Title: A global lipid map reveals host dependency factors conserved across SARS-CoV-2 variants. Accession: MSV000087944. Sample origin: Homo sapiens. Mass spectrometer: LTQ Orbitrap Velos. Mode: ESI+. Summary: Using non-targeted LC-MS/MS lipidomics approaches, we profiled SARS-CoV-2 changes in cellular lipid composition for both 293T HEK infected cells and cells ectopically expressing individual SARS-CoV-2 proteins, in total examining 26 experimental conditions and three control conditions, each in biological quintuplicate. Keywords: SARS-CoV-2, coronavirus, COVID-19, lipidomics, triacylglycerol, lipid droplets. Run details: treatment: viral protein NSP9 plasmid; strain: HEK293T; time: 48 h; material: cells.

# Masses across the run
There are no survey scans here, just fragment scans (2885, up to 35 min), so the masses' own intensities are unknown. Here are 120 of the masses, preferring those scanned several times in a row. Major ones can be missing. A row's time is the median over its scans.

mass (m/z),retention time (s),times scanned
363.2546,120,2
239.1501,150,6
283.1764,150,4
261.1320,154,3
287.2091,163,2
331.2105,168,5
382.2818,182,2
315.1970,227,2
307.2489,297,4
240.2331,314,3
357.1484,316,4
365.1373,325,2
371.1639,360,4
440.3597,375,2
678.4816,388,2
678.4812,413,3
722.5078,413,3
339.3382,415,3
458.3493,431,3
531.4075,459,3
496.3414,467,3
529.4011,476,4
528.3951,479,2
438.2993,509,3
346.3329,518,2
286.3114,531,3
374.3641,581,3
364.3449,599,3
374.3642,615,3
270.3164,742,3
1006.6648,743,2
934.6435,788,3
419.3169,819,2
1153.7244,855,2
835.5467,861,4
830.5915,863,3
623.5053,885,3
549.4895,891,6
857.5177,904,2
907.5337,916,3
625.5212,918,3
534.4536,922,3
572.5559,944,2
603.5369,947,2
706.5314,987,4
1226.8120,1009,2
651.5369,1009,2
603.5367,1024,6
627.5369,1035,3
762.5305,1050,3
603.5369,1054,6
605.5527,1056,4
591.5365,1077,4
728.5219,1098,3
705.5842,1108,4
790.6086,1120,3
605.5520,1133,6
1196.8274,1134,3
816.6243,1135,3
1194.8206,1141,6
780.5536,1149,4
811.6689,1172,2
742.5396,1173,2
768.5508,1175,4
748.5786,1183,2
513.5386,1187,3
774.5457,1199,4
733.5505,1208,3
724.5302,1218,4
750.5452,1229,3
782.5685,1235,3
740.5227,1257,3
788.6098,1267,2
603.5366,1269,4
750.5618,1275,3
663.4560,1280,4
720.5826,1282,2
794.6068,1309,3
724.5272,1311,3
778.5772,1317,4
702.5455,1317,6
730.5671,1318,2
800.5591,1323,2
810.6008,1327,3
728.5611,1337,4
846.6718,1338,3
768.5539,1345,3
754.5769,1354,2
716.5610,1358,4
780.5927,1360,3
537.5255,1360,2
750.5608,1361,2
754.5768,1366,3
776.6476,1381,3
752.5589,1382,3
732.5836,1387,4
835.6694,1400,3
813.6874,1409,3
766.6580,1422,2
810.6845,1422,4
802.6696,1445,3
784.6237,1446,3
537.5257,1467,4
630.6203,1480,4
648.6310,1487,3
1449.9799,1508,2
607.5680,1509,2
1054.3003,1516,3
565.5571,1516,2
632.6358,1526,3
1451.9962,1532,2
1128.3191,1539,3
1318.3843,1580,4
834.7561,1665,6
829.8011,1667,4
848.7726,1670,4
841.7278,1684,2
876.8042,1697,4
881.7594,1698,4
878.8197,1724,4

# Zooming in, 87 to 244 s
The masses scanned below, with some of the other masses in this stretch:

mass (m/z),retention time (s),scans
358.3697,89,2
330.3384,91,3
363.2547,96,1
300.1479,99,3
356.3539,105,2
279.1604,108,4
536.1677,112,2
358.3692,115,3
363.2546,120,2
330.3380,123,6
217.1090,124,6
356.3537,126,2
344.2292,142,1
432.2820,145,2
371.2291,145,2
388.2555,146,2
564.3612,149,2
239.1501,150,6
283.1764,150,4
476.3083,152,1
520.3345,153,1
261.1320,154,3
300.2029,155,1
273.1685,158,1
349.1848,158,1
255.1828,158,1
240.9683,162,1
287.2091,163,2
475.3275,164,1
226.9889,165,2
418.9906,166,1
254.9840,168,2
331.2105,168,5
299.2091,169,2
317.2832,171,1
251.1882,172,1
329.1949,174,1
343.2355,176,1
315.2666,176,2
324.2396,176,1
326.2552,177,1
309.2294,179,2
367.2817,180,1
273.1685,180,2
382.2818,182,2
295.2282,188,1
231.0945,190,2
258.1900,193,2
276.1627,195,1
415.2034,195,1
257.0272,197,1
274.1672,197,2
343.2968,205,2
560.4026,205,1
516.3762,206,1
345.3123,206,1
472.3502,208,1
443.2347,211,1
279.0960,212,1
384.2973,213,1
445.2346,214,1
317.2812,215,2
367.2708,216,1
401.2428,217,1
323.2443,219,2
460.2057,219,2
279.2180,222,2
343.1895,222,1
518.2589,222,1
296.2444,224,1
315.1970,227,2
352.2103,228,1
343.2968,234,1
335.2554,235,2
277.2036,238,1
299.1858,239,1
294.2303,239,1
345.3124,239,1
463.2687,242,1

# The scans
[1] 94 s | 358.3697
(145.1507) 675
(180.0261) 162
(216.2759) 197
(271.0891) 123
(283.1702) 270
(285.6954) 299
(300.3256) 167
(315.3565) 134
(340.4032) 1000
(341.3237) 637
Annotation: Ion formula probably C22H48NO2+. This scan alone may not settle the call. Some main peaks are unassigned, so the spectrum may be mixed.

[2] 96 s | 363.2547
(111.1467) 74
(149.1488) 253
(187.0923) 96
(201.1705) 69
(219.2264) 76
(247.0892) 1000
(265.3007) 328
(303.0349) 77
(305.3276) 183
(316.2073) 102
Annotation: Ion formula probably C22H35O4+. This scan alone may not settle the call. Some main peaks are unassigned, so the spectrum may be mixed.

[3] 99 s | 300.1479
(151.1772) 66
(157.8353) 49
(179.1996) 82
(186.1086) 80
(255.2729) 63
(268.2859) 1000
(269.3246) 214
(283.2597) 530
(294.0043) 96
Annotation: Ion formula probably C14H23ClN3O2+. This scan alone may not settle the call. Some main peaks are unassigned, so the spectrum may be mixed.

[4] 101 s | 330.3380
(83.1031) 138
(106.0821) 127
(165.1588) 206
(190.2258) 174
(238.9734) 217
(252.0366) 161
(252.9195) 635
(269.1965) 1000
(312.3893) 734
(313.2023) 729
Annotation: Ion formula probably C20H44NO2+. This scan alone may not settle the call. Some main peaks are unassigned, so the spectrum may be mixed.

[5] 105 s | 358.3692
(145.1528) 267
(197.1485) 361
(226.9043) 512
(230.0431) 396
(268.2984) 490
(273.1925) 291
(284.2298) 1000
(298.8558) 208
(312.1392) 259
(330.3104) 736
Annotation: Ion formula probably C22H48NO2+. This scan alone may not settle the call. Some main peaks are unassigned, so the spectrum may be mixed.

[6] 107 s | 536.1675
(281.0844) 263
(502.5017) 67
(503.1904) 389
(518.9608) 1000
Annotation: Reads as siloxane background ion. This scan alone may not settle the call. Estimated probability 0.93.

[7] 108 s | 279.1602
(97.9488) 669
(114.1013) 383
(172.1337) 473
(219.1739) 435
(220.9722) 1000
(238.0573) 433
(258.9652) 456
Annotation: Ion formula probably C16H23O4+. This scan alone may not settle the call.

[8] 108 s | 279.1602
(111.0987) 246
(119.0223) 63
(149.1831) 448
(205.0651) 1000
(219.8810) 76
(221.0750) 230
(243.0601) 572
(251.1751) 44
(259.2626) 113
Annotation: Ion formula probably C16H23O4+. This scan alone may not settle the call. Some main peaks are unassigned, so the spectrum may be mixed.

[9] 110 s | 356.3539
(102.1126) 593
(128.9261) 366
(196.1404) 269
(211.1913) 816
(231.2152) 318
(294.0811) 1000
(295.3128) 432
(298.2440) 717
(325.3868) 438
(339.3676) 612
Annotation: Ion formula probably C22H46NO2+. This scan alone may not settle the call. Some main peaks are unassigned, so the spectrum may be mixed.

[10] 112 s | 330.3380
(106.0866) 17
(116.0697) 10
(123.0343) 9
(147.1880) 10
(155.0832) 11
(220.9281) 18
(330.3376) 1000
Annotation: Ion formula probably C20H44NO2+.

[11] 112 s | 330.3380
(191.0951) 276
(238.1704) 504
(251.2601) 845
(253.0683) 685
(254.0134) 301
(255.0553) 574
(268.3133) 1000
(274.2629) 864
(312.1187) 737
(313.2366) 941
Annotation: Ion formula probably C20H44NO2+. Some main peaks are unassigned, so the spectrum may be mixed.

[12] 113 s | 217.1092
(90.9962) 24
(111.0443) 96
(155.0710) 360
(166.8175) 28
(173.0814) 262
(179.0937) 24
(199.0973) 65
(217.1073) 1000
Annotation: By mass alone: 173.0814 C8H13O4+, 155.0710 C8H11O3+, 111.0443 C6H7O2+.

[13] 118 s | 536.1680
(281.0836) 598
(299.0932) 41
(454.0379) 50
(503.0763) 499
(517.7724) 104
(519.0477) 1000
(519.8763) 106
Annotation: Reads as siloxane background ion. This scan alone may not settle the call. Estimated probability 0.93.

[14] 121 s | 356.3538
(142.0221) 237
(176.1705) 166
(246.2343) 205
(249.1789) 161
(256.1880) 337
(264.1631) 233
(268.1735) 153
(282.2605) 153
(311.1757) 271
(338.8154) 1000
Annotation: Ion formula probably C22H46NO2+. This scan alone may not settle the call. Some main peaks are unassigned, so the spectrum may be mixed.

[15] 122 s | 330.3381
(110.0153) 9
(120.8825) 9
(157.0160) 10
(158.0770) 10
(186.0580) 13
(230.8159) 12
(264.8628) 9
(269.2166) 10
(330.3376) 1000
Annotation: Ion formula probably C20H44NO2+. This scan alone may not settle the call.

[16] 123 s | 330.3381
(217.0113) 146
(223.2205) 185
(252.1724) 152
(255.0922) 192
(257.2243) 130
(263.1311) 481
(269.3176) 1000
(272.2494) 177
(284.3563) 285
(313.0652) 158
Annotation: Ion formula probably C20H44NO2+. This scan alone may not settle the call. Some main peaks are unassigned, so the spectrum may be mixed.

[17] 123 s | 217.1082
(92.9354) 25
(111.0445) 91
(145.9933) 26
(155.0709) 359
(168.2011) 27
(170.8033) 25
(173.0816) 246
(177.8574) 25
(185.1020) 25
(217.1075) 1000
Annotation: By mass alone: 173.0816 C8H13O4+, 155.0709 C8H11O3+, 111.0445 C6H7O2+. Formula candidates: C10H17O5+ 0.28.

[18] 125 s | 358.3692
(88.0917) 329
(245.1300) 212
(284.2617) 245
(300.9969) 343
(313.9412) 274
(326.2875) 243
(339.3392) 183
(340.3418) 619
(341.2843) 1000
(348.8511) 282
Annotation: Ion formula probably C22H48NO2+. Some main peaks are unassigned, so the spectrum may be mixed.

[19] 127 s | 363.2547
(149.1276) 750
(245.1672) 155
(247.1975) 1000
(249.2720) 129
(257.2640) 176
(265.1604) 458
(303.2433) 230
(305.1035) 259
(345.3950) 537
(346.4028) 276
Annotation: Ion formula probably C22H35O4+. This scan alone may not settle the call. Some main peaks are unassigned, so the spectrum may be mixed.

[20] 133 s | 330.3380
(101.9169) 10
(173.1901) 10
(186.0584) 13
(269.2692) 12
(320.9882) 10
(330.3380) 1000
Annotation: Ion formula probably C20H44NO2+.

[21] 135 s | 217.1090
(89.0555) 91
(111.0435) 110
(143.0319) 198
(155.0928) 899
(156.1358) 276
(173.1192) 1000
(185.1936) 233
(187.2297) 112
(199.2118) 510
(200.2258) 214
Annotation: Neutral losses: CO2 to 173.1192.

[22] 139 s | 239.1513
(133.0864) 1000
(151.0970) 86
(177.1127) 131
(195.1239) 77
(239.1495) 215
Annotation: By mass alone: 151.0970 C6H15O4+, 133.0864 C6H13O3+.

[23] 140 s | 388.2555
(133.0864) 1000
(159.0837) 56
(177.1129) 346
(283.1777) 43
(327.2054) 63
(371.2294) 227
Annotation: Best structure, with high confidence: Octaethylene glycol, OCCOCCOCCOCCOCCOCCOCCOCCO (C16H34O9, [M+NH4]+). Estimated probability 0.91. Class: Organooxygen compounds.
Peak assignments:
  133.0864 = C6H13O3+ (*CCOCCOCCO)
  177.1129 = C8H17O4+ (*CCOCCOCCOCCO)
  371.2294 = C16H35O9+ loss of NH3
Ranked candidates for C16H34O9 [M+NH4]+:
  Octaethylene glycol, OCCOCCOCCOCCOCCOCCOCCOCCO, p=0.91
  other, p=0.09

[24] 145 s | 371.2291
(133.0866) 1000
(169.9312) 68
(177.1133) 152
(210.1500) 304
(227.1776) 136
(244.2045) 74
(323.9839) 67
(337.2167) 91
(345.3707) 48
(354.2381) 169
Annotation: Appears at about the same time as scan 23, and together they fit one molecule, C16H34O9, as [M+NH4]+ there and [M+H]+ here. That would make the ion C16H35O9+.
Peak assignments:
  133.0866 = C6H13O3+
  177.1133 = C8H17O4+ loss of C8H18O5

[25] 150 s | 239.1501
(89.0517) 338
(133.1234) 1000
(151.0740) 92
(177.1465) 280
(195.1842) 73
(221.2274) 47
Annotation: Likely pentaethylene glycol, OCCOCCOCCOCCOCCO (C10H22O6, [M+H]+). Estimated probability 0.87. Class: Organooxygen compounds. This scan alone may not settle the call.
Peak assignments:
  133.1234 = C7H17O2+ loss of C3H6O4
Ranked candidates for C10H22O6 [M+H]+:
  pentaethylene glycol, OCCOCCOCCOCCOCCO, p=0.87
  other, p=0.13

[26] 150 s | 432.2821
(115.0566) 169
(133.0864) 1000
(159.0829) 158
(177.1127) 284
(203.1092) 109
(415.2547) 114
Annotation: Likely Nonaethylene glycol, OCCOCCOCCOCCOCCOCCOCCOCCOCCO (C18H38O10, [M+NH4]+). Estimated probability 0.90. Class: Organooxygen compounds.
Peak assignments:
  133.0864 = C6H13O3+ (*CCOCCOCCO)
  177.1127 = C8H17O4+ (*CCOCCOCCOCCO)
  415.2547 = C18H39O10+ loss of NH3
Ranked candidates for C18H38O10 [M+NH4]+:
  Nonaethylene glycol, OCCOCCOCCOCCOCCOCCOCCOCCOCCO, p=0.90
  other, p=0.10

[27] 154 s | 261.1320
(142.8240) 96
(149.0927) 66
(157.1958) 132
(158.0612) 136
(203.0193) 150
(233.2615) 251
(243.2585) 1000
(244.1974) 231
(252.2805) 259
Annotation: Comes out with scan 25, and together they fit one molecule, C10H22O6, as [M+H]+ there and [M+Na]+ here. The ion is then C10H22NaO6+.

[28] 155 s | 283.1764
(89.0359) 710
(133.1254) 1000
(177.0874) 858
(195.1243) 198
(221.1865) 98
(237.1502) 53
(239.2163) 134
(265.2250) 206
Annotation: Composition C12H27O7+; not identified further. This scan alone may not settle the call. Some main peaks are unassigned, so the spectrum may be mixed.

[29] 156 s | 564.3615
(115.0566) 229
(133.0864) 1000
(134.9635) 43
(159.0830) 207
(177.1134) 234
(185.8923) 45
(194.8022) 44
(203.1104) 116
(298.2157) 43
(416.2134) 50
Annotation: Likely dodecaethylene glycol, OCCOCCOCCOCCOCCOCCOCCOCCOCCOCCOCCOCCO (C24H50O13, [M+NH4]+). Estimated probability 0.74. Class: Organooxygen compounds.
Peak assignments:
  133.0864 = C6H13O3+ (*CCOCCOCCO)
  177.1134 = C8H17O4+ (*CCOCCOCCOCCO)
Ranked candidates for C24H50O13 [M+NH4]+:
  dodecaethylene glycol, OCCOCCOCCOCCOCCOCCOCCOCCOCCOCCOCCOCCO, p=0.74
  other, p=0.26

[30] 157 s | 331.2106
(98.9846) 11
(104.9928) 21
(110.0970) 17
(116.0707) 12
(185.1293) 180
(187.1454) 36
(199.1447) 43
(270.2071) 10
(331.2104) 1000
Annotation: By mass alone: 116.0707 C5H10NO2+, 110.0970 C7H12N+.

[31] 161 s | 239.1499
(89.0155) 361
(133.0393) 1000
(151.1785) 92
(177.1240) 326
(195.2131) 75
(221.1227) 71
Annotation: Composition C10H23O6+; not identified further. This scan alone may not settle the call. Some main peaks are unassigned, so the spectrum may be mixed.

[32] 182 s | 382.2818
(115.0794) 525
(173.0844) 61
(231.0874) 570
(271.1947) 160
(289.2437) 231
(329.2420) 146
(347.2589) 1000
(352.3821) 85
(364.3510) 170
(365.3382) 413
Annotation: Composition C18H40NO7+; not identified further. This scan alone may not settle the call. Some main peaks are unassigned, so the spectrum may be mixed.

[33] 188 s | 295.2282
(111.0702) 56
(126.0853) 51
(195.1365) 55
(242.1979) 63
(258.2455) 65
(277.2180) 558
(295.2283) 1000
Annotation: Neutral losses: H2O to 277.2180. Formula candidates: C18H31O3+ 0.86. If right, neutral C18H30O3, [M+H]+.

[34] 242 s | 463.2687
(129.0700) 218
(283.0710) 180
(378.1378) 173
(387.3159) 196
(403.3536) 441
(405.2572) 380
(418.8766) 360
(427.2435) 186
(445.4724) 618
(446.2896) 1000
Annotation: By mass alone: 129.0700 C10H9+.

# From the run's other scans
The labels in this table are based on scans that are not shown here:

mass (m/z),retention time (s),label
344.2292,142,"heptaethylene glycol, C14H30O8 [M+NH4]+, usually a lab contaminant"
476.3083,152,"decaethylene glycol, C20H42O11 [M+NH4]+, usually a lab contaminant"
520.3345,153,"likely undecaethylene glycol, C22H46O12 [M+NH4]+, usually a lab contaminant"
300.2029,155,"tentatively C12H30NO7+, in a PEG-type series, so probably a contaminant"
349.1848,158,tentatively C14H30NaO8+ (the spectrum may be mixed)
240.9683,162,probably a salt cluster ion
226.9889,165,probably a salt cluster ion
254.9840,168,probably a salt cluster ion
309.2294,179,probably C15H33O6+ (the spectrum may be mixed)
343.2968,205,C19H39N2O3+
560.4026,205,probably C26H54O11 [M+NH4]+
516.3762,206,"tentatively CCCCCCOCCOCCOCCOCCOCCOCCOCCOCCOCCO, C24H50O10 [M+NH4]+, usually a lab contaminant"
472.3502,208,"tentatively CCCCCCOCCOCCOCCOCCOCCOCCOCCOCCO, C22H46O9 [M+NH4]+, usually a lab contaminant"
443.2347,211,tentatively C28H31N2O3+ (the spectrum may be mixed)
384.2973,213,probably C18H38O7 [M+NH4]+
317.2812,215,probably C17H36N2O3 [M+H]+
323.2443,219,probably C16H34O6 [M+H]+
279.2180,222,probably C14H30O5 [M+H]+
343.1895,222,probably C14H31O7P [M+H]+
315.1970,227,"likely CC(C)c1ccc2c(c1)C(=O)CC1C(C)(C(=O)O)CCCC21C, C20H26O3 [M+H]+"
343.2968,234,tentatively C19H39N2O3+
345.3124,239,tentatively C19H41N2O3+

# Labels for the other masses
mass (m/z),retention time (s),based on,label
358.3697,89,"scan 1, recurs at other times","tentatively C22H48NO2+ (the spectrum may be mixed) (perhaps background, or a peak's tail)"
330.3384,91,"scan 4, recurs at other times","tentatively C20H44NO2+ (the spectrum may be mixed) (perhaps background, or a peak's tail)"
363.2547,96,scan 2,tentatively C22H35O4+ (the spectrum may be mixed)
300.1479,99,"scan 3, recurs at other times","tentatively C14H23ClN3O2+ (the spectrum may be mixed) (perhaps background, or a peak's tail)"
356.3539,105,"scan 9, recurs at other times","tentatively C22H46NO2+ (the spectrum may be mixed) (perhaps background, or a peak's tail)"
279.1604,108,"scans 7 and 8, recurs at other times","tentatively C16H23O4+ (perhaps background, or a peak's tail)"
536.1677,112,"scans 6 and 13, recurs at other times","probably a siloxane background ion (perhaps background, or a peak's tail)"
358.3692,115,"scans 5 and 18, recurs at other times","tentatively C22H48NO2+ (the spectrum may be mixed) (perhaps background, or a peak's tail)"
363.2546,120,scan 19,tentatively C22H35O4+ (the spectrum may be mixed)
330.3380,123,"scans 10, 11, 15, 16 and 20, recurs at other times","tentatively C20H44NO2+ (perhaps background, or a peak's tail)"
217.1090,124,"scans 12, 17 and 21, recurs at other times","unassigned (perhaps background, or a peak's tail)"
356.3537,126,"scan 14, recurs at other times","tentatively C22H46NO2+ (the spectrum may be mixed) (perhaps background, or a peak's tail)"
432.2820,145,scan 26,"likely Nonaethylene glycol, C18H38O10 [M+NH4]+, usually a lab contaminant"
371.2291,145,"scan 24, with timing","probably [M+H]+ of the molecule that gives 388.2555 (Octaethylene glycol), usually a lab contaminant"
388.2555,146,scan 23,"Octaethylene glycol, C16H34O9 [M+NH4]+, usually a lab contaminant"
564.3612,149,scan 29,"likely dodecaethylene glycol, C24H50O13 [M+NH4]+, usually a lab contaminant"
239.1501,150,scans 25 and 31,"likely pentaethylene glycol, C10H22O6 [M+H]+, usually a lab contaminant"
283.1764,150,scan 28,probably C12H27O7+ (the spectrum may be mixed)
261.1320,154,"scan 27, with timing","probably [M+Na]+ of the molecule that gives 239.1501 (likely pentaethylene glycol), usually a lab contaminant"
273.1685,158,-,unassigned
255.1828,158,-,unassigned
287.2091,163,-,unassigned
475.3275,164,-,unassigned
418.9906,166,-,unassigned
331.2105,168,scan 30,unassigned
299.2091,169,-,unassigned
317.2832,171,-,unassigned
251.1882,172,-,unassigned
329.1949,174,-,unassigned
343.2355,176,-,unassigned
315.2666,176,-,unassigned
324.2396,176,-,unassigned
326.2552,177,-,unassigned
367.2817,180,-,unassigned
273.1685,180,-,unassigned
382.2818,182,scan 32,probably C18H40NO7+ (the spectrum may be mixed)
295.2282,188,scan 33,unassigned
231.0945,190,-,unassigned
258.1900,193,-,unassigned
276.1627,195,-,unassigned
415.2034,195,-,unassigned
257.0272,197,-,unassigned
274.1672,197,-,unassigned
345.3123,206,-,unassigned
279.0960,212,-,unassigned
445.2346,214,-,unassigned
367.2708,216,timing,probably [M+H]+ of the molecule that gives 384.2973 (C18H38O7)
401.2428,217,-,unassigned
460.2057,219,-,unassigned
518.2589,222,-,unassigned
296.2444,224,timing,probably [M+NH4]+ of the molecule that gives 279.2180 (C14H30O5)
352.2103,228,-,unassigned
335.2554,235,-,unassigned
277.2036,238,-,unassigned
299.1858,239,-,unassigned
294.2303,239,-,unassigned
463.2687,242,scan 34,unassigned

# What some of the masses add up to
- At 146 s, 2 masses probably come from one molecule, Octaethylene glycol (C16H34O9), usually a lab contaminant: 388.2555 [M+NH4]+ and 371.2291 [M+H]+.
- At 150 s, 2 masses probably come from one molecule, likely pentaethylene glycol (C10H22O6), usually a lab contaminant: 239.1501 [M+H]+ and 261.1320 [M+Na]+.
- At 213 s, 2 masses probably come from one molecule, C18H38O7: 384.2973 [M+NH4]+ and 367.2708 [M+H]+.
- At 222 s, 2 masses probably come from one molecule, C14H30O5: 279.2180 [M+H]+ and 296.2444 [M+NH4]+.